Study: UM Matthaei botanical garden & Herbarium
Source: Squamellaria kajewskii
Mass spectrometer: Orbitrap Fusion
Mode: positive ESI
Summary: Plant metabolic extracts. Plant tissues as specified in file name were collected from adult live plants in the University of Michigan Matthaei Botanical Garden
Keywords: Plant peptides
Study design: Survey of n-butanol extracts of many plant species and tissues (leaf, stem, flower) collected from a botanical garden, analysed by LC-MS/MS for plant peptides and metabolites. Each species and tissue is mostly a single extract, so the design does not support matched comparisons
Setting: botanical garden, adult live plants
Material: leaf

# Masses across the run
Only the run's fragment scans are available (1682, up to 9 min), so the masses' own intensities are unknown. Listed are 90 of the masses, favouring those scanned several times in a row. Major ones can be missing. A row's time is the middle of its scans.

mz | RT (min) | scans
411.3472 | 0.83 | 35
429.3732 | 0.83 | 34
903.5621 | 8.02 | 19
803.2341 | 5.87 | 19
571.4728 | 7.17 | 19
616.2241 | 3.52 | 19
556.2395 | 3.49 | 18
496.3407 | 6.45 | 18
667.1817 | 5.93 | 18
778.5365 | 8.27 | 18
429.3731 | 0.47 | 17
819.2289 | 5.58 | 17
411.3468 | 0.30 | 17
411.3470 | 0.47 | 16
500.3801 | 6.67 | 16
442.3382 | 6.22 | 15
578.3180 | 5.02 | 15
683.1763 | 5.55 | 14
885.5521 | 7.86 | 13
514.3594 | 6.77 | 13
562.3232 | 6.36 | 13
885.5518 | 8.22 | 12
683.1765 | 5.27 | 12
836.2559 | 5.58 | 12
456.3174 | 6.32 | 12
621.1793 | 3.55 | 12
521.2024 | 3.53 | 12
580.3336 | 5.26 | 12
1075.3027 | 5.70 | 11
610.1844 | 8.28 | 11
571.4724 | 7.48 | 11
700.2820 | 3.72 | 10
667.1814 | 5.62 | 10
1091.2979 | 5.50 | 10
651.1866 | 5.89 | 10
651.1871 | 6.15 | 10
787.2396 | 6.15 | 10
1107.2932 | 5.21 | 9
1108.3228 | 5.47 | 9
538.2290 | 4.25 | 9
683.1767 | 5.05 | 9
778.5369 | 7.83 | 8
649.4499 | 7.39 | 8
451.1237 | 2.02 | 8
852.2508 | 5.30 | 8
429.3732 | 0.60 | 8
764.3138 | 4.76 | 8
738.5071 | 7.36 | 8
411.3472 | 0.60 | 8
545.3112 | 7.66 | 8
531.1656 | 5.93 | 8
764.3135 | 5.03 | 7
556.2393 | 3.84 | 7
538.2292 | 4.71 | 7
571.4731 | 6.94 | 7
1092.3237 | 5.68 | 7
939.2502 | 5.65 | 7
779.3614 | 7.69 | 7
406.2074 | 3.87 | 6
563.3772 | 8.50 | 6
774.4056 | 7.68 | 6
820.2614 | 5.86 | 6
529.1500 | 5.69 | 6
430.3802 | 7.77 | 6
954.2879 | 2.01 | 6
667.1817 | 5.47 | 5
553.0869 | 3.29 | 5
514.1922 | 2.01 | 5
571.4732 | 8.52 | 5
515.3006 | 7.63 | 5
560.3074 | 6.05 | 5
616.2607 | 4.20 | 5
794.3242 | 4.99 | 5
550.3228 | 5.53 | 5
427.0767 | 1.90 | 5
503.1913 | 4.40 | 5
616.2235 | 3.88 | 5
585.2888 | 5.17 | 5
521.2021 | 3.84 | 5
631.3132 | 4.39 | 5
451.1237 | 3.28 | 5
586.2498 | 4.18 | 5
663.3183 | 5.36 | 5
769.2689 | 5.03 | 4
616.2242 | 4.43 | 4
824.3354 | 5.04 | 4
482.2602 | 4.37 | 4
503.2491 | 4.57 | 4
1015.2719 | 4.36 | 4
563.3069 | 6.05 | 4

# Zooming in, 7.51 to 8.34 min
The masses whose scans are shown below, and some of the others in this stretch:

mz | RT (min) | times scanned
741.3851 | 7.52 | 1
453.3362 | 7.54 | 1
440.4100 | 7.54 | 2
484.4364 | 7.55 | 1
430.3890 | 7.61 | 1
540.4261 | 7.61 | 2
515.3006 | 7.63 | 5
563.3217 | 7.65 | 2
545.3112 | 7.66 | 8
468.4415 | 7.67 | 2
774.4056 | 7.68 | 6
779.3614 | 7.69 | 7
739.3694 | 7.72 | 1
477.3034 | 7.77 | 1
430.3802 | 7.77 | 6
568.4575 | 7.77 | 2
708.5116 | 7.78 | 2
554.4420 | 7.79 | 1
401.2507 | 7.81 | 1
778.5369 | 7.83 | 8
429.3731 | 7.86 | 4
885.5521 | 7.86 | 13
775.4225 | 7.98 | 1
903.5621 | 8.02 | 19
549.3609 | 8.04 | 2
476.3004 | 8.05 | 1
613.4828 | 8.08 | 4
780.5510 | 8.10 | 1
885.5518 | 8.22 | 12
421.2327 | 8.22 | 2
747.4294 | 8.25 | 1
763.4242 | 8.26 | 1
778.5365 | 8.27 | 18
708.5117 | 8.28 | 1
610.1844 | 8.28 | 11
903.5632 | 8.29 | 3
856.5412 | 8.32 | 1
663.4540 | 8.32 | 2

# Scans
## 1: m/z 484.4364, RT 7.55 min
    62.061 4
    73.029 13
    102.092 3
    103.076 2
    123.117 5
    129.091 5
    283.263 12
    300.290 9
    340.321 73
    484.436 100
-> Ion formula C29H58NO4+; adduct and structure open. Confidence 0.92.
Peak formulas, by exact mass:
62.061: C2H8NO+
73.029: C3H5O2+
102.092: C5H12NO+
123.117: C9H15+
129.091: C7H13O2+
283.263: C18H35O2+
300.290: C18H38NO2+
340.321: C21H42NO2+
484.436: C29H58NO4+ (precursor)

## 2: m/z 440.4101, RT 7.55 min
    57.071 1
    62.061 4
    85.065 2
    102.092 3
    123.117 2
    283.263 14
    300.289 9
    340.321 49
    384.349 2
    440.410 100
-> C27H54NO3+; most likely C27H53NO3 as [M+H]+. No structure assigned. Confidence 0.97.
Possible structures for C27H53NO3 [M+H]+ (probability):
CCCCCCCCCCCCCCCC(=O)OCCN1C(C)(C)CC(O)CC1(C)C (in silico), p=0.20
none of these, p=0.80
Peak formulas, by exact mass:
62.061: C2H8NO+
85.065: C5H9O+
102.092: C5H12NO+
123.117: C9H15+
283.263: C18H35O2+
300.289: C18H38NO2+
340.321: C21H42NO2+
440.410: C27H54NO3+ (precursor)

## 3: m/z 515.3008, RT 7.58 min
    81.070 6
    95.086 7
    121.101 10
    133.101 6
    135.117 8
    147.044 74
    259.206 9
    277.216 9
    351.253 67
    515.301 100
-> Best ion formula, uncertain: C30H43O7+. Confidence 0.70.
Peak formulas, by exact mass:
81.070: C6H9+
95.086: C7H11+
121.101: C9H13+
133.101: C10H13+
135.117: C10H15+
147.044: C9H7O2+
259.206: C18H27O+
277.216: C18H29O2+
351.253: C21H35O4+
515.301: C30H43O7+ (precursor)

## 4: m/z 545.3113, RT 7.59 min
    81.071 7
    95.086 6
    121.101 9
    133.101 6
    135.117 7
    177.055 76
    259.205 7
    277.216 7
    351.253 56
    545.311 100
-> Best ion formula, uncertain: C31H45O8+. Confidence 0.81.
Peak formulas, by exact mass:
81.071: C6H9+
95.086: C7H11+
121.101: C9H13+
133.101: C10H13+
135.117: C10H15+
177.055: C10H9O3+
259.205: C18H27O+
277.216: C18H29O2+
351.253: C21H35O4+
545.311: C31H45O8+ (precursor)

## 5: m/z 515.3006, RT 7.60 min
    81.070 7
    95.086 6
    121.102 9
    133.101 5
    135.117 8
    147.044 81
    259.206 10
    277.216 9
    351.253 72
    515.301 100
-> Best ion formula, uncertain: C30H43O7+. Confidence 0.70.
Peak formulas, by exact mass:
81.070: C6H9+
95.086: C7H11+
121.102: C9H13+
133.101: C10H13+
135.117: C10H15+
147.044: C9H7O2+
259.206: C18H27O+
277.216: C18H29O2+
351.253: C21H35O4+
515.301: C30H43O7+ (precursor)

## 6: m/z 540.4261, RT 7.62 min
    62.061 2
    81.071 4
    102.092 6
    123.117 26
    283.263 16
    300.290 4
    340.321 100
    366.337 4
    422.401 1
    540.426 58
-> C31H58NO6+; most likely C31H57NO6 as [M+H]+. No structure assigned. Confidence 0.92.
Possible structures for C31H57NO6 [M+H]+ (probability):
CCCCCCCCCCCCCCCC(=O)OCCN1C(C)(C)CC(OC(=O)CCC(=O)O)CC1(C)C (in silico), p=0.22
none of these, p=0.78
Peak formulas, by exact mass:
102.092: C5H12NO+
123.117: C9H15+
283.263: C18H35O2+
340.321: C21H42NO2+
366.337: C23H44NO2+
540.426: C31H58NO6+ (precursor)

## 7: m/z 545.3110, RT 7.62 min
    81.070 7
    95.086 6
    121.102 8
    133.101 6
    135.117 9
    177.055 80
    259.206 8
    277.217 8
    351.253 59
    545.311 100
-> Best ion formula, uncertain: C31H45O8+. Confidence 0.81.
Peak formulas, by exact mass:
81.070: C6H9+
95.086: C7H11+
121.102: C9H13+
133.101: C10H13+
135.117: C10H15+
177.055: C10H9O3+
259.206: C18H27O+
277.217: C18H29O2+
351.253: C21H35O4+
545.311: C31H45O8+ (precursor)

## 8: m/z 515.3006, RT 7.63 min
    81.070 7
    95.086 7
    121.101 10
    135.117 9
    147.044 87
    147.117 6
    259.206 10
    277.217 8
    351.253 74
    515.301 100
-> Best ion formula, uncertain: C30H43O7+. Confidence 0.70.
Peak formulas, by exact mass:
81.070: C6H9+
95.086: C7H11+
121.101: C9H13+
135.117: C10H15+
147.044: C9H7O2+
147.117: C11H15+
259.206: C18H27O+
277.217: C18H29O2+
351.253: C21H35O4+
515.301: C30H43O7+ (precursor)

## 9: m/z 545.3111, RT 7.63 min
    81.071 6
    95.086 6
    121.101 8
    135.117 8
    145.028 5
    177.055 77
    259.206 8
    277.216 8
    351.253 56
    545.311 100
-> Best ion formula, uncertain: C31H45O8+. Confidence 0.81.
Peak formulas, by exact mass:
81.071: C6H9+
95.086: C7H11+
121.101: C9H13+
135.117: C10H15+
145.028: C9H5O2+
177.055: C10H9O3+
259.206: C18H27O+
277.216: C18H29O2+
351.253: C21H35O4+
545.311: C31H45O8+ (precursor)

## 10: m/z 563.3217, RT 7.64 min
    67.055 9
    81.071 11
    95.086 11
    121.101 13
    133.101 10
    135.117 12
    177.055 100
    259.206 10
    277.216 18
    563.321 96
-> Ion formula C31H47O9+; adduct and structure open. Confidence 0.91.
Peak formulas, by exact mass:
67.055: C5H7+
81.071: C6H9+
95.086: C7H11+
121.101: C9H13+
133.101: C10H13+
135.117: C10H15+
177.055: C10H9O3+
259.206: C18H27O+
277.216: C18H29O2+
563.321: C31H47O9+ (precursor)

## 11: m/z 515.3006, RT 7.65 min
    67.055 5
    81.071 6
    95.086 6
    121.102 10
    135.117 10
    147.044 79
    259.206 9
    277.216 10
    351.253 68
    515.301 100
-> Best ion formula, uncertain: C30H43O7+. Confidence 0.70.
Peak formulas, by exact mass:
67.055: C5H7+
81.071: C6H9+
95.086: C7H11+
121.102: C9H13+
135.117: C10H15+
147.044: C9H7O2+
259.206: C18H27O+
277.216: C18H29O2+
351.253: C21H35O4+
515.301: C30H43O7+ (precursor)

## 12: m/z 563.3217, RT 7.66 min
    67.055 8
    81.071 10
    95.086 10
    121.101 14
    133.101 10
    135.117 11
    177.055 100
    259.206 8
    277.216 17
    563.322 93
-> Ion formula C31H47O9+; adduct and structure open. Confidence 0.91.
Peak formulas, by exact mass:
67.055: C5H7+
81.071: C6H9+
95.086: C7H11+
121.101: C9H13+
133.101: C10H13+
135.117: C10H15+
177.055: C10H9O3+
259.206: C18H27O+
277.216: C18H29O2+
563.322: C31H47O9+ (precursor)

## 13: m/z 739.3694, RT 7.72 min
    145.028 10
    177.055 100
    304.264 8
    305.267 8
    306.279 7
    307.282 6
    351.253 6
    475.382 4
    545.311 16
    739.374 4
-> Best ion formula, uncertain: C41H55O12+. Confidence 0.53.
Peak formulas, by exact mass:
145.028: C9H5O2+
177.055: C10H9O3+
351.253: C21H35O4+
545.311: C31H45O8+
739.374: C41H55O12+ (precursor)

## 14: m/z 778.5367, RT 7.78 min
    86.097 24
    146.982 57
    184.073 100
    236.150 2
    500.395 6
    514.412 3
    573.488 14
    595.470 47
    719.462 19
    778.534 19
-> Ion formula C42H78NNaO8P+; adduct and structure open. Confidence 0.97. Likely class: Glycerophospholipids.
Peak formulas, by exact mass:
86.097: C5H12N+
146.982: C2H5NaO4P+
573.488: C37H65O4+
719.462: C39H69NaO8P+ loss of C3H9N
778.534: C42H78NNaO8P+ (precursor)

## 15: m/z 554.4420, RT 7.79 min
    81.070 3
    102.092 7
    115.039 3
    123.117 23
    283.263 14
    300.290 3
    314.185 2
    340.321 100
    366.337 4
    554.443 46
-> Ion formula C32H60NO6+; adduct and structure open. Confidence 0.96.
Peak formulas, by exact mass:
102.092: C5H12NO+
123.117: C9H15+
283.263: C18H35O2+
340.321: C21H42NO2+
366.337: C23H44NO2+
554.443: C32H60NO6+ (precursor)

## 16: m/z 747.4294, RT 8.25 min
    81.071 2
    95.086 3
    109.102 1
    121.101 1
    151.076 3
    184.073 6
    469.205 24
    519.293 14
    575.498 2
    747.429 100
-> C39H64NaO12+; most likely C39H64O12 as [M+Na]+. No structure assigned. A better scan would help confirm this. Confidence 0.85.
Peak formulas, by exact mass:
81.071: C6H9+
95.086: C7H11+
109.102: C8H13+
121.101: C9H13+
151.076: C9H11O2+
469.205: C21H34NaO10+
519.293: C27H44NaO8+
747.429: C39H64NaO12+ (precursor)

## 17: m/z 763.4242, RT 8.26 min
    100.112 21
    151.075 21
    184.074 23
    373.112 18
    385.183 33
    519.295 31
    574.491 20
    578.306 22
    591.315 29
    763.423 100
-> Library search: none. Formula: undetermined. Small ions: 151.075 C9H11O2+, 100.112 C6H14N+.

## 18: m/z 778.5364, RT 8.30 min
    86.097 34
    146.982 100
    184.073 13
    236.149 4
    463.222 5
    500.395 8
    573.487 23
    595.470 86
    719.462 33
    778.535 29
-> C42H78NNaO8P+; most likely C42H78NO8P as [M+Na]+. No structure assigned. Confidence 0.97.
Peak formulas, by exact mass:
86.097: C5H12N+
146.982: C2H5NaO4P+
236.149: C10H22NO5+
463.222: C23H37NaO6P+
719.462: C39H69NaO8P+ loss of C3H9N
778.535: C42H78NNaO8P+ (precursor)

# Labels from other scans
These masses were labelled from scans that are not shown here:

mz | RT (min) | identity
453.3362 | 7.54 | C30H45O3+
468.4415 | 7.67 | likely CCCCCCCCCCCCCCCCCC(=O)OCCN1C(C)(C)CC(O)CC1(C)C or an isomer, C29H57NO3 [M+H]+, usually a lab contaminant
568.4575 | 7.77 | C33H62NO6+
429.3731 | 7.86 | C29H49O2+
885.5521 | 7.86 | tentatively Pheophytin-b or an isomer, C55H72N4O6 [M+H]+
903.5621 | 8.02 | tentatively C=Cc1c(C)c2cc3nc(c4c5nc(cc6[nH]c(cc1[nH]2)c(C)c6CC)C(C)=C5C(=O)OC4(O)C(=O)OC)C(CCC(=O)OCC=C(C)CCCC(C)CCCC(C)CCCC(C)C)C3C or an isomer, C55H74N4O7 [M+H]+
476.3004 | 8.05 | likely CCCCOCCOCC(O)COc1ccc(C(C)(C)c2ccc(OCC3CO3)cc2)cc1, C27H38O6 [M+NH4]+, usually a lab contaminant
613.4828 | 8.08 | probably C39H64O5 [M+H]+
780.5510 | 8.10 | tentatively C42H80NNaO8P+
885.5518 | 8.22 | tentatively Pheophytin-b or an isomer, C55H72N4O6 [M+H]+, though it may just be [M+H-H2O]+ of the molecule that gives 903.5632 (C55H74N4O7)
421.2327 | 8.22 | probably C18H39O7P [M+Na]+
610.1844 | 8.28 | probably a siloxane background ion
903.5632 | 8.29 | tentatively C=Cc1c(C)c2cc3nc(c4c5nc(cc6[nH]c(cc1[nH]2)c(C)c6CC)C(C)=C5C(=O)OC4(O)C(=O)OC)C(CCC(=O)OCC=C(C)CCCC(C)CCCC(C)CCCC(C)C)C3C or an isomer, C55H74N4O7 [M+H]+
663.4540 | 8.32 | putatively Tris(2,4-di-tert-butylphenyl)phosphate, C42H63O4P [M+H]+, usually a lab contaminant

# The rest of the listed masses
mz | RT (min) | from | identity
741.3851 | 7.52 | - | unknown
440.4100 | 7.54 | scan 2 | probably C27H53NO3 [M+H]+
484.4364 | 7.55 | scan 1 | C29H58NO4+
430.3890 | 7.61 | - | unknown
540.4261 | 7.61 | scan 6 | probably C31H57NO6 [M+H]+
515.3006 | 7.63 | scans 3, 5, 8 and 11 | tentatively C30H43O7+
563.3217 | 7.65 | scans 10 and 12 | C31H47O9+
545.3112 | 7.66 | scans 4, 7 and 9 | tentatively C31H45O8+
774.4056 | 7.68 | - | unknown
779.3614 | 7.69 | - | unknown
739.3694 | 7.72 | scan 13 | tentatively C41H55O12+
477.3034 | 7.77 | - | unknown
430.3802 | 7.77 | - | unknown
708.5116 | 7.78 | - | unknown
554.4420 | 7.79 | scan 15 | C32H60NO6+
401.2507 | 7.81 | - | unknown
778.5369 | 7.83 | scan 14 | C42H78NNaO8P+
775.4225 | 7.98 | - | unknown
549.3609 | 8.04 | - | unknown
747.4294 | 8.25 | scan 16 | probably C39H64O12 [M+Na]+
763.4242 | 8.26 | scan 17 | unknown
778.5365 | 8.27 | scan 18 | probably C42H78NO8P [M+Na]+
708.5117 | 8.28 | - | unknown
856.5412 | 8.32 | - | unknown